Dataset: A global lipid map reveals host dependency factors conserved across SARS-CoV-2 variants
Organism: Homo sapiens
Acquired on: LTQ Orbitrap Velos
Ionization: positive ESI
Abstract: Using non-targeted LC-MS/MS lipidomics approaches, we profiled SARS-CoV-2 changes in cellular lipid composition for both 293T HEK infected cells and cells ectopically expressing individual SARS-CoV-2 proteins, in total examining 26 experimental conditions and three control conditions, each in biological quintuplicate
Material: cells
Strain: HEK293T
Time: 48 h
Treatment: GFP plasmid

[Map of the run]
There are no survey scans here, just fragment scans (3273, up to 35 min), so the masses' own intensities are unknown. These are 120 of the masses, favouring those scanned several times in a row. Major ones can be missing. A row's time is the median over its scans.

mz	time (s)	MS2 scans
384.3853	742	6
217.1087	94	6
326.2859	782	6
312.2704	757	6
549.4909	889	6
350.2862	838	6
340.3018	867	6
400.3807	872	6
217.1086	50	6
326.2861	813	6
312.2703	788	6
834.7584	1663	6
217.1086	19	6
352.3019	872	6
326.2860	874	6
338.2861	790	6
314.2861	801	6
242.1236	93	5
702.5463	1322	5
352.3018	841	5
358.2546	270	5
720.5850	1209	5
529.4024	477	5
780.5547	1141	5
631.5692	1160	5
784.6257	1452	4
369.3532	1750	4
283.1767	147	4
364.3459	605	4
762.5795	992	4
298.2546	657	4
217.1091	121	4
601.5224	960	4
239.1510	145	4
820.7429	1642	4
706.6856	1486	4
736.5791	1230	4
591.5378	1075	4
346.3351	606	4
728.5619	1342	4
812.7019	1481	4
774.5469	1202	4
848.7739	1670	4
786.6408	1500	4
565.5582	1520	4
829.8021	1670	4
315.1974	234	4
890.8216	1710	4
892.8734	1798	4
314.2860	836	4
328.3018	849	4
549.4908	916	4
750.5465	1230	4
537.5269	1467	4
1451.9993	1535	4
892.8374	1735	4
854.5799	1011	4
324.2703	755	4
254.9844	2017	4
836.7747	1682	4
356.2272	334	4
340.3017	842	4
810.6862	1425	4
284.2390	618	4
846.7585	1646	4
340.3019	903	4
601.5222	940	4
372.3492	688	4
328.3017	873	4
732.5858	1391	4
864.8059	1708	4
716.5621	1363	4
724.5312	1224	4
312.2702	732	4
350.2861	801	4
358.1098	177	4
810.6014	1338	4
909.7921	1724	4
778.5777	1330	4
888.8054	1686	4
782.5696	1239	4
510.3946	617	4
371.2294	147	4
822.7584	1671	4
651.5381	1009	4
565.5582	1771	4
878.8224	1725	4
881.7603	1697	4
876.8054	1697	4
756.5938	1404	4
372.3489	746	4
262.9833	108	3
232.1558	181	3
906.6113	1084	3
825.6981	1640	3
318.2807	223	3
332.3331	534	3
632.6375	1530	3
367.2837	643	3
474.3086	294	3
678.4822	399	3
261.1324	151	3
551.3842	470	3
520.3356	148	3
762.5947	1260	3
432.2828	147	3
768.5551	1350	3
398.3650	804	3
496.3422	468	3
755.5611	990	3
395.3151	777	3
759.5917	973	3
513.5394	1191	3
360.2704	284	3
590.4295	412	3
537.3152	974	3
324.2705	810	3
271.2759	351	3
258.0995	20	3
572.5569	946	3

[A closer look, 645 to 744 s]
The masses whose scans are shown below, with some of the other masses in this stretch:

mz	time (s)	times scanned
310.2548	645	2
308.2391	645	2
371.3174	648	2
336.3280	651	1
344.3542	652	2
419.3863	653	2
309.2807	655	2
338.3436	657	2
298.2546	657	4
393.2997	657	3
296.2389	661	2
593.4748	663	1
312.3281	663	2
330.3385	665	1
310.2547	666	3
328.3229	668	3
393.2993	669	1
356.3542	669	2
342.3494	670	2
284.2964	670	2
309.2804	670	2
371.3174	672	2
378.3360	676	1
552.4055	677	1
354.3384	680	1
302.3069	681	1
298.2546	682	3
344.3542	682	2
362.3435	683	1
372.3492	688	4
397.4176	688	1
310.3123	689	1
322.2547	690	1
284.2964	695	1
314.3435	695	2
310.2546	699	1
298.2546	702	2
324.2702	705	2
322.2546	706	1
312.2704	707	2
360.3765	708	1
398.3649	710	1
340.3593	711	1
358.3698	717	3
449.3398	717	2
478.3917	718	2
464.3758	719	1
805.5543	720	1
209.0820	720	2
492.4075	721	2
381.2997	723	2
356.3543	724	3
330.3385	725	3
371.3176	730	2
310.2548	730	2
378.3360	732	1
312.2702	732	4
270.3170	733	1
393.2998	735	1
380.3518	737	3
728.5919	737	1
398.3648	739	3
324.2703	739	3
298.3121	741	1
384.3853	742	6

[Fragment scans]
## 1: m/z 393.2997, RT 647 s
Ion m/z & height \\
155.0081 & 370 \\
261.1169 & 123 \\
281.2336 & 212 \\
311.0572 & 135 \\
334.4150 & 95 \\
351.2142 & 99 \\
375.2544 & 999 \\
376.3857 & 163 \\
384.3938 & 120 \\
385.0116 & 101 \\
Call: Tentative composition C22H42NaO4+. This ion alone may not settle the call. Some main peaks are unassigned, so the spectrum may be mixed.

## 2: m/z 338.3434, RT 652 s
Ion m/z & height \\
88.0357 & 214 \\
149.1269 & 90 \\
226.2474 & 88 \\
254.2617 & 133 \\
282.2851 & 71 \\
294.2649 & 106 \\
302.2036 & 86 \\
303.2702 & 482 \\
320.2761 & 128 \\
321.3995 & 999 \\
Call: Tentative composition C22H44NO+. This scan alone may not settle the call. Some main peaks are unassigned, so the spectrum may be mixed.

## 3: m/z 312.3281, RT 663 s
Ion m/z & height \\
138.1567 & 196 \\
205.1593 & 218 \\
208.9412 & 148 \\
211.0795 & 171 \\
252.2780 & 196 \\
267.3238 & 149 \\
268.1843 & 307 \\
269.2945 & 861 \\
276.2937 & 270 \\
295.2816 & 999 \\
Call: Tentative composition C20H42NO+. This scan alone may not settle the call. Some main peaks are unassigned, so the spectrum may be mixed.

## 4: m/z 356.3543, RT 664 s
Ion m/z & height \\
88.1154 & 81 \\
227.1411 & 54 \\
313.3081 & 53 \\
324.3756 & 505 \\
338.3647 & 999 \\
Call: Tentative composition C22H46NO2+. Some main peaks are unassigned, so the spectrum may be mixed.

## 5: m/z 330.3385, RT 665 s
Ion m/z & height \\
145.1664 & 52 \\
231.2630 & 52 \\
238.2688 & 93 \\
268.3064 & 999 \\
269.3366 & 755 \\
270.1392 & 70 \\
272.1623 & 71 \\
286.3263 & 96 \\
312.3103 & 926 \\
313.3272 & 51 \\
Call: Tentative composition C20H44NO2+. This scan alone may not settle the call. Some main peaks are unassigned, so the spectrum may be mixed.

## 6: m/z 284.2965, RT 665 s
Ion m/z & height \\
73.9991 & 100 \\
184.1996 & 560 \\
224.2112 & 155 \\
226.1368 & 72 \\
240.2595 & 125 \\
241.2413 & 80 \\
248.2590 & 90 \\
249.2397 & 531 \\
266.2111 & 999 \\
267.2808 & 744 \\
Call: Tentative composition C18H38NO+. Some main peaks are unassigned, so the spectrum may be mixed.

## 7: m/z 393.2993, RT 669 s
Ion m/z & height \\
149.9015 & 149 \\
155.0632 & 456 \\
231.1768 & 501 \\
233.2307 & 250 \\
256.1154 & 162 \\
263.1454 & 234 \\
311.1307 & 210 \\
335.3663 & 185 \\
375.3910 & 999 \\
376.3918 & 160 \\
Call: Tentative composition C22H42NaO4+. This ion alone may not settle the call. Some main peaks are unassigned, so the spectrum may be mixed.

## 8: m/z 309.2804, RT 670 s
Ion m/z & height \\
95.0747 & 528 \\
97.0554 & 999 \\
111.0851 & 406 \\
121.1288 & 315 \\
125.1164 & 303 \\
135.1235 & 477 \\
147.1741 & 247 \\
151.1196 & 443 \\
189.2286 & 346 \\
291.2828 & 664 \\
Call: Tentative composition C20H37O2+. Some main peaks are unassigned, so the spectrum may be mixed.

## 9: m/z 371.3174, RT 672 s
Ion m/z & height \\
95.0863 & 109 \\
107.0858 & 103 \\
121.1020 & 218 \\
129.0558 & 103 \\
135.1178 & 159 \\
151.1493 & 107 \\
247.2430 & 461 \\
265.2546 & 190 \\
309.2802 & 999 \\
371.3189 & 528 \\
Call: Ion C22H43O4+, likely [M+H]+ of C22H42O4; structure open.
Candidates for C22H42O4 [M+H]+, with the chance of each:
  2-(2-hydroxyethoxy)ethyl (Z)-octadec-9-enoate, CCCCCCCCC=CCCCCCCCC(=O)OCCOCCO (0.48)
  other (0.52)
Peaks:
  95.0863 C7H11+
  107.0858 C8H11+
  121.1020 C9H13+
  129.0558 C6H9O3+
  135.1178 C10H15+
  151.1493 C11H19+
  265.2546 C18H33O+
  309.2802 C20H37O2+
  371.3189 C22H43O4+ (precursor)

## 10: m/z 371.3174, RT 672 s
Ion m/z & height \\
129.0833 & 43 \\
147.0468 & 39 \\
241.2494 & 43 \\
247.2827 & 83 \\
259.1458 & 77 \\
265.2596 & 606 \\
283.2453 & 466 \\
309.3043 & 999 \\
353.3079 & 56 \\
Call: Ion formula C22H43O4+; adduct and structure open. This scan alone may not settle the call. Some main peaks are unassigned, so the spectrum may be mixed.

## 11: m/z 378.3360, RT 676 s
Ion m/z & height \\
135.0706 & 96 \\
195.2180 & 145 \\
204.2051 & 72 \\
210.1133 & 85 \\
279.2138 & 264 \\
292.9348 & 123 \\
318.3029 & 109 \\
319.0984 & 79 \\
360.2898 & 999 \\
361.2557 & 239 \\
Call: Ion formula C22H45NNaO2+; adduct and structure open. This ion alone may not settle the call. Some main peaks are unassigned, so the spectrum may be mixed.

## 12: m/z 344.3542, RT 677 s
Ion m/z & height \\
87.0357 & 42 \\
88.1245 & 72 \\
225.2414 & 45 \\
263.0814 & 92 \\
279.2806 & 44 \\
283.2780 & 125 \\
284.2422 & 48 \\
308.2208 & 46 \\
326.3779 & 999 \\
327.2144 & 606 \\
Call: Ion formula C21H46NO2+; adduct and structure open. This scan alone may not settle the call. Some main peaks are unassigned, so the spectrum may be mixed.

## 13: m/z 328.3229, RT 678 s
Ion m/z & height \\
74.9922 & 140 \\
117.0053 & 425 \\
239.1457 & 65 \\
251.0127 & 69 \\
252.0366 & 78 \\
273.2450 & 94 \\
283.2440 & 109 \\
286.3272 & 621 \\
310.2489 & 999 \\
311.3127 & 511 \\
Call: Tentative composition C20H42NO2+. Some main peaks are unassigned, so the spectrum may be mixed.

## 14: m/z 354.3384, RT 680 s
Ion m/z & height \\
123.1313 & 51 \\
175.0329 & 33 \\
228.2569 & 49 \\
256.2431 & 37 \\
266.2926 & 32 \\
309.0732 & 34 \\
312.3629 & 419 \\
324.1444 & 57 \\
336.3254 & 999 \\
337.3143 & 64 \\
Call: Tentative composition C22H44NO2+. This scan alone may not settle the call.

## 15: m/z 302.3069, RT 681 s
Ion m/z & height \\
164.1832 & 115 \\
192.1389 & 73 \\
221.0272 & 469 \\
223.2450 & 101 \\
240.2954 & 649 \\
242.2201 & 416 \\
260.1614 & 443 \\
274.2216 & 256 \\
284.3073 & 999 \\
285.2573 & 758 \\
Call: Ion formula C18H40NO2+; adduct and structure open. Some main peaks are unassigned, so the spectrum may be mixed.

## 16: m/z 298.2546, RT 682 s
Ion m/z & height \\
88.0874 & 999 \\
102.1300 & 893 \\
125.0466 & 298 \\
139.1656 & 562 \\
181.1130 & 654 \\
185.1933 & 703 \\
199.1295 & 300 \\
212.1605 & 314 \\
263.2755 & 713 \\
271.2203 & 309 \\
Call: Tentative composition C21H32N+. This scan alone may not settle the call. Some main peaks are unassigned, so the spectrum may be mixed.

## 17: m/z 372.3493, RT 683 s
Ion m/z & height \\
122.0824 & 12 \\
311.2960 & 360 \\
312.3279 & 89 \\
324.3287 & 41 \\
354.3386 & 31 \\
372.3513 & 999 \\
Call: Ion C22H46NO3+, likely [M+H]+ of C22H45NO3; structure open.
Candidates for C22H45NO3 [M+H]+, with the chance of each:
  N,N-bis(2-hydroxyethyl)octadecanamide, CCCCCCCCCCCCCCCCCC(=O)N(CCO)CCO (0.17)
  2-(2-hydroxyethylamino)ethyl octadecanoate, CCCCCCCCCCCCCCCCCC(=O)OCCNCCO (0.07)
  other (0.76)
Peaks:
  311.2960 C20H39O2+
  312.3279 C20H42NO+
  324.3287 C21H42NO+
  354.3386 C22H44NO2+
  372.3513 C22H46NO3+ (precursor)

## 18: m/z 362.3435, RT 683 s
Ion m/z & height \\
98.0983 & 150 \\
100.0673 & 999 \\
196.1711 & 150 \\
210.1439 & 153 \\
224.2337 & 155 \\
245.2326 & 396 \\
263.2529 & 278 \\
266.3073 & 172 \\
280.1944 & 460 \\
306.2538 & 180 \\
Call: Tentative composition C24H44NO+. Some main peaks are unassigned, so the spectrum may be mixed.

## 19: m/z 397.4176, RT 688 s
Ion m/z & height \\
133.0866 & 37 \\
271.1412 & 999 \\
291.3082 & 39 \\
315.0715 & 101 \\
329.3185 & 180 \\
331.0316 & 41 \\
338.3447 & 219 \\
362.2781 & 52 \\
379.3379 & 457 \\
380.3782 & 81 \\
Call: Ion formula C25H53N2O+; adduct and structure open. This scan alone may not settle the call. Some main peaks are unassigned, so the spectrum may be mixed.

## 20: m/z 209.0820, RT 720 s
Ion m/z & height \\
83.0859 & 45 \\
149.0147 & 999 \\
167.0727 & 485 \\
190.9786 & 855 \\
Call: Tentative composition C11H13O4+. This scan alone may not settle the call. Some main peaks are unassigned, so the spectrum may be mixed.

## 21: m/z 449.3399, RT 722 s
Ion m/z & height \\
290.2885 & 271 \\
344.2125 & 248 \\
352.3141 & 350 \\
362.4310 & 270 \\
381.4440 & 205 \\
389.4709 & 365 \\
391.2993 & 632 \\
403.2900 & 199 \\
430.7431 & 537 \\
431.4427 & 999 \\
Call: Tentative composition C26H45N2O4+. This scan alone may not settle the call. Some main peaks are unassigned, so the spectrum may be mixed.

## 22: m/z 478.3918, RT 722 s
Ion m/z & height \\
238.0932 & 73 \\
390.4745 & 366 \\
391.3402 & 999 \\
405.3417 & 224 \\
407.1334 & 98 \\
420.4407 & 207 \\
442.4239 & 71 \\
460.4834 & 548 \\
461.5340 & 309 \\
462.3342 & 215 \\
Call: Ion formula C29H52NO4+; adduct and structure open. Some main peaks are unassigned, so the spectrum may be mixed.

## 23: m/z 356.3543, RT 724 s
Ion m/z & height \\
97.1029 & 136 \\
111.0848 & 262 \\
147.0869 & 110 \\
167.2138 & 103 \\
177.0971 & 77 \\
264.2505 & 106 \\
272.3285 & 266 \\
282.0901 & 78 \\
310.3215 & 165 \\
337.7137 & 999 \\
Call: Tentative composition C22H46NO2+. Some main peaks are unassigned, so the spectrum may be mixed.

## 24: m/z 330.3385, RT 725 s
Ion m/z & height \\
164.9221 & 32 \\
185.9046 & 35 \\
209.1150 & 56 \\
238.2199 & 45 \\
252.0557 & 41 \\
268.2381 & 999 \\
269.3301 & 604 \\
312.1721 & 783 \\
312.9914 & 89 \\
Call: Tentative composition C20H44NO2+. Some main peaks are unassigned, so the spectrum may be mixed.

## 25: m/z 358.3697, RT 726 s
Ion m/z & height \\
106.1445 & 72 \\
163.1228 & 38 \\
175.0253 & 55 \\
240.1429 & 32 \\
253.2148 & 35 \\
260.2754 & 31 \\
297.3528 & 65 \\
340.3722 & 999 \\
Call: Ion formula C22H48NO2+; adduct and structure open. Some main peaks are unassigned, so the spectrum may be mixed.

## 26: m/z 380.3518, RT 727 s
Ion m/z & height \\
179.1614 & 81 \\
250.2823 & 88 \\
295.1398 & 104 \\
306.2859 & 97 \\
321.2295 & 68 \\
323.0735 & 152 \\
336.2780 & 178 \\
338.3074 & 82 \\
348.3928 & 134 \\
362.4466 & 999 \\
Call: Ion formula C22H47NNaO2+; adduct and structure open. This ion alone may not settle the call. Some main peaks are unassigned, so the spectrum may be mixed.

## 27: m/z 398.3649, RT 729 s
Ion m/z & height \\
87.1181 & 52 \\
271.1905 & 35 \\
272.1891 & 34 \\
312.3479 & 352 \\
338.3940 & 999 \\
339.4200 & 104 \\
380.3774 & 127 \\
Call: Tentative composition C24H48NO3+. Some main peaks are unassigned, so the spectrum may be mixed.

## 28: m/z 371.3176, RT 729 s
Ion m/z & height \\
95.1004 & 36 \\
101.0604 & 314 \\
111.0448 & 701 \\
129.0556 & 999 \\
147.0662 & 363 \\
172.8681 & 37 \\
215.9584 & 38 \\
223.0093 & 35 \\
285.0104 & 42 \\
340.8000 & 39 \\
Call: Likely Di(2-ethylhexyl) adipate, CCCCC(CC)COC(=O)CCCCC(=O)OCC(CC)CCCC (C22H42O4, [M+H]+). Class: Fatty Acyls.
Candidates for C22H42O4 [M+H]+, with the chance of each:
  Di(2-ethylhexyl) adipate, CCCCC(CC)COC(=O)CCCCC(=O)OCC(CC)CCCC (0.75)
  Dioctyl adipate, CCCCCCCCOC(=O)CCCCC(=O)OCCCCCCCC (0.07)
  other (0.18)
Peaks:
  101.0604 C5H9O2+
  111.0448 C6H7O2+
  129.0556 C6H9O3+
  147.0662 C6H11O4+

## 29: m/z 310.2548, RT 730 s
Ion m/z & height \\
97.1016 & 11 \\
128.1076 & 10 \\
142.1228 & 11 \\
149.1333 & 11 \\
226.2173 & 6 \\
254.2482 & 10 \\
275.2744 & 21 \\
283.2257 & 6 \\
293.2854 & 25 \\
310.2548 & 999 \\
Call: By mass alone: 149.1333 C11H17+, 97.1016 C7H13+. No confident formula. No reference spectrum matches.

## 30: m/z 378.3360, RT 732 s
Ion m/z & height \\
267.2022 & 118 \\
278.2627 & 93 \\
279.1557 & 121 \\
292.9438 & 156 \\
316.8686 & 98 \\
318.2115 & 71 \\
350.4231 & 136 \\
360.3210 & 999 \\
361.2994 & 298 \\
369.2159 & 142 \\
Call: Ion formula C22H45NNaO2+; adduct and structure open. This ion alone may not settle the call.

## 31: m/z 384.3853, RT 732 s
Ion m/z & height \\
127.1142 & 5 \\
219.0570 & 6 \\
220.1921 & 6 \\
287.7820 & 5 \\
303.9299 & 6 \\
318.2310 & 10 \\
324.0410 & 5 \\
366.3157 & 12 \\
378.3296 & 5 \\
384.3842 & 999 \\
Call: Tentative composition C24H50NO2+.

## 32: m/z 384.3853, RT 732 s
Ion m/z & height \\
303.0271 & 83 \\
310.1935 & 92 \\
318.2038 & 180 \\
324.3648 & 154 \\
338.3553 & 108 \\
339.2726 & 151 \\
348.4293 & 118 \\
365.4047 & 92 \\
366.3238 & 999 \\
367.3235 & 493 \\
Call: Tentative composition C24H50NO2+. Some main peaks are unassigned, so the spectrum may be mixed.

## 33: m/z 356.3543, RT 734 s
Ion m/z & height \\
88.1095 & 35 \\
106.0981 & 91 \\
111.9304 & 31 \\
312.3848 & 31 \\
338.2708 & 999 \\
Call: Ion formula C22H46NO2+; adduct and structure open. Some main peaks are unassigned, so the spectrum may be mixed.

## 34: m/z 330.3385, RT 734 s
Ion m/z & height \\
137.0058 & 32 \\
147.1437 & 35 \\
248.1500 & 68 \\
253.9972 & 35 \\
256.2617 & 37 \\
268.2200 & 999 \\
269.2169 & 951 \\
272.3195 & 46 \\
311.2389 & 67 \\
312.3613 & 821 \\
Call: Tentative composition C20H44NO2+. This scan alone may not settle the call. Some main peaks are unassigned, so the spectrum may be mixed.

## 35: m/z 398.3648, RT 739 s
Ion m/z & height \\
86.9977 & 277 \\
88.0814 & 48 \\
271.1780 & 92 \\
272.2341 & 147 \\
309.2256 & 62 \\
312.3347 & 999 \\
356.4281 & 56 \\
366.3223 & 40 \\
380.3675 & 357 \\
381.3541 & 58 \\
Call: Tentative composition C24H48NO3+. Some main peaks are unassigned, so the spectrum may be mixed.

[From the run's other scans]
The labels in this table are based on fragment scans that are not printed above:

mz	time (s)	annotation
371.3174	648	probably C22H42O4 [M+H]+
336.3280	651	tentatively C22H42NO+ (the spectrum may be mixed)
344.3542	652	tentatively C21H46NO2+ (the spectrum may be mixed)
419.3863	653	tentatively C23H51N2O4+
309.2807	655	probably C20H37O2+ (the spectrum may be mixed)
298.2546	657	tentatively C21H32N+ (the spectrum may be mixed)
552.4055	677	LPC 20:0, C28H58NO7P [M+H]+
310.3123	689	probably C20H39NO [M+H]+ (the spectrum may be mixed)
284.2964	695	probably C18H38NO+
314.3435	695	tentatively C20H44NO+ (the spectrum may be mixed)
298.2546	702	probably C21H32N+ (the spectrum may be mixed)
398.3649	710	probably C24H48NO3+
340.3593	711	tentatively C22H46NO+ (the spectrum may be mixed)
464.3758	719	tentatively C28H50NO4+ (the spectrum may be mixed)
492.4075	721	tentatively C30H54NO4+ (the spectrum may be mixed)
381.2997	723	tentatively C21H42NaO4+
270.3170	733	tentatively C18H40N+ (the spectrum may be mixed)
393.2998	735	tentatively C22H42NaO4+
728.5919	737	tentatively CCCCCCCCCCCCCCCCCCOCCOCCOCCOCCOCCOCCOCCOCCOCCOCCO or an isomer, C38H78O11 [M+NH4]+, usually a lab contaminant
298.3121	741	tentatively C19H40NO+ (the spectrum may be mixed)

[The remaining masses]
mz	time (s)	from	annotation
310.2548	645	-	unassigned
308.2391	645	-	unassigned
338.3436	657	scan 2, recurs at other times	tentatively C22H44NO+ (the spectrum may be mixed) (perhaps background, or a peak's tail)
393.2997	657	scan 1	tentatively C22H42NaO4+ (the spectrum may be mixed)
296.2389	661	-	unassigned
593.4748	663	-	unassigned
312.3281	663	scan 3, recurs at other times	tentatively C20H42NO+ (the spectrum may be mixed) (perhaps background, or a peak's tail)
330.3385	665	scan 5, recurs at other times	tentatively C20H44NO2+ (the spectrum may be mixed) (perhaps background, or a peak's tail)
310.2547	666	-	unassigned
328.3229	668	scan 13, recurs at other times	tentatively C20H42NO2+ (the spectrum may be mixed) (perhaps background, or a peak's tail)
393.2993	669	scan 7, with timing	probably [M+Na]+ of the molecule that gives 371.3174 (C22H42O4)
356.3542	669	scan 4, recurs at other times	tentatively C22H46NO2+ (the spectrum may be mixed) (perhaps background, or a peak's tail)
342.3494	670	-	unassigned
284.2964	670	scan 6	tentatively C18H38NO+ (the spectrum may be mixed)
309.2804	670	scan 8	tentatively C20H37O2+ (the spectrum may be mixed)
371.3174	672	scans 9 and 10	probably C22H42O4 [M+H]+
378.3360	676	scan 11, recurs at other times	probably C22H45NNaO2+ (the spectrum may be mixed) (perhaps background, or a peak's tail)
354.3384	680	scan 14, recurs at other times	tentatively C22H44NO2+ (perhaps background, or a peak's tail)
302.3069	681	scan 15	probably C18H40NO2+ (the spectrum may be mixed)
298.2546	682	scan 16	tentatively C21H32N+ (the spectrum may be mixed)
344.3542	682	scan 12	probably C21H46NO2+ (the spectrum may be mixed)
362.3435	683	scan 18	tentatively C24H44NO+ (the spectrum may be mixed)
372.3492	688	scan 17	probably C22H45NO3 [M+H]+
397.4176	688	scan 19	probably C25H53N2O+ (the spectrum may be mixed)
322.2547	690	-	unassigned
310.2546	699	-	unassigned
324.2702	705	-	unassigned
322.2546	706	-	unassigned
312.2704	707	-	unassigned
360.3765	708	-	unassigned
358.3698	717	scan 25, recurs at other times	probably C22H48NO2+ (the spectrum may be mixed) (perhaps background, or a peak's tail)
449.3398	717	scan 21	tentatively C26H45N2O4+ (the spectrum may be mixed)
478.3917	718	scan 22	probably C29H52NO4+ (the spectrum may be mixed)
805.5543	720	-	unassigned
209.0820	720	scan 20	tentatively C11H13O4+ (the spectrum may be mixed)
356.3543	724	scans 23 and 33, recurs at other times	tentatively C22H46NO2+ (the spectrum may be mixed) (perhaps background, or a peak's tail)
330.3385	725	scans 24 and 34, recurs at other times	tentatively C20H44NO2+ (the spectrum may be mixed) (perhaps background, or a peak's tail)
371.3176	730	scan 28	likely Di(2-ethylhexyl) adipate, C22H42O4 [M+H]+, usually a lab contaminant
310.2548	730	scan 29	unassigned
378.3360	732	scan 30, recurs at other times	probably C22H45NNaO2+ (perhaps background, or a peak's tail)
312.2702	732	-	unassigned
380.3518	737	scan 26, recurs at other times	probably C22H47NNaO2+ (the spectrum may be mixed) (perhaps background, or a peak's tail)
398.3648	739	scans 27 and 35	tentatively C24H48NO3+ (the spectrum may be mixed)
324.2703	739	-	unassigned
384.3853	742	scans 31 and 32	tentatively C24H50NO2+

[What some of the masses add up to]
- At 672 s, 2 masses probably come from one molecule, C22H42O4: 371.3174 [M+H]+ and 393.2993 [M+Na]+.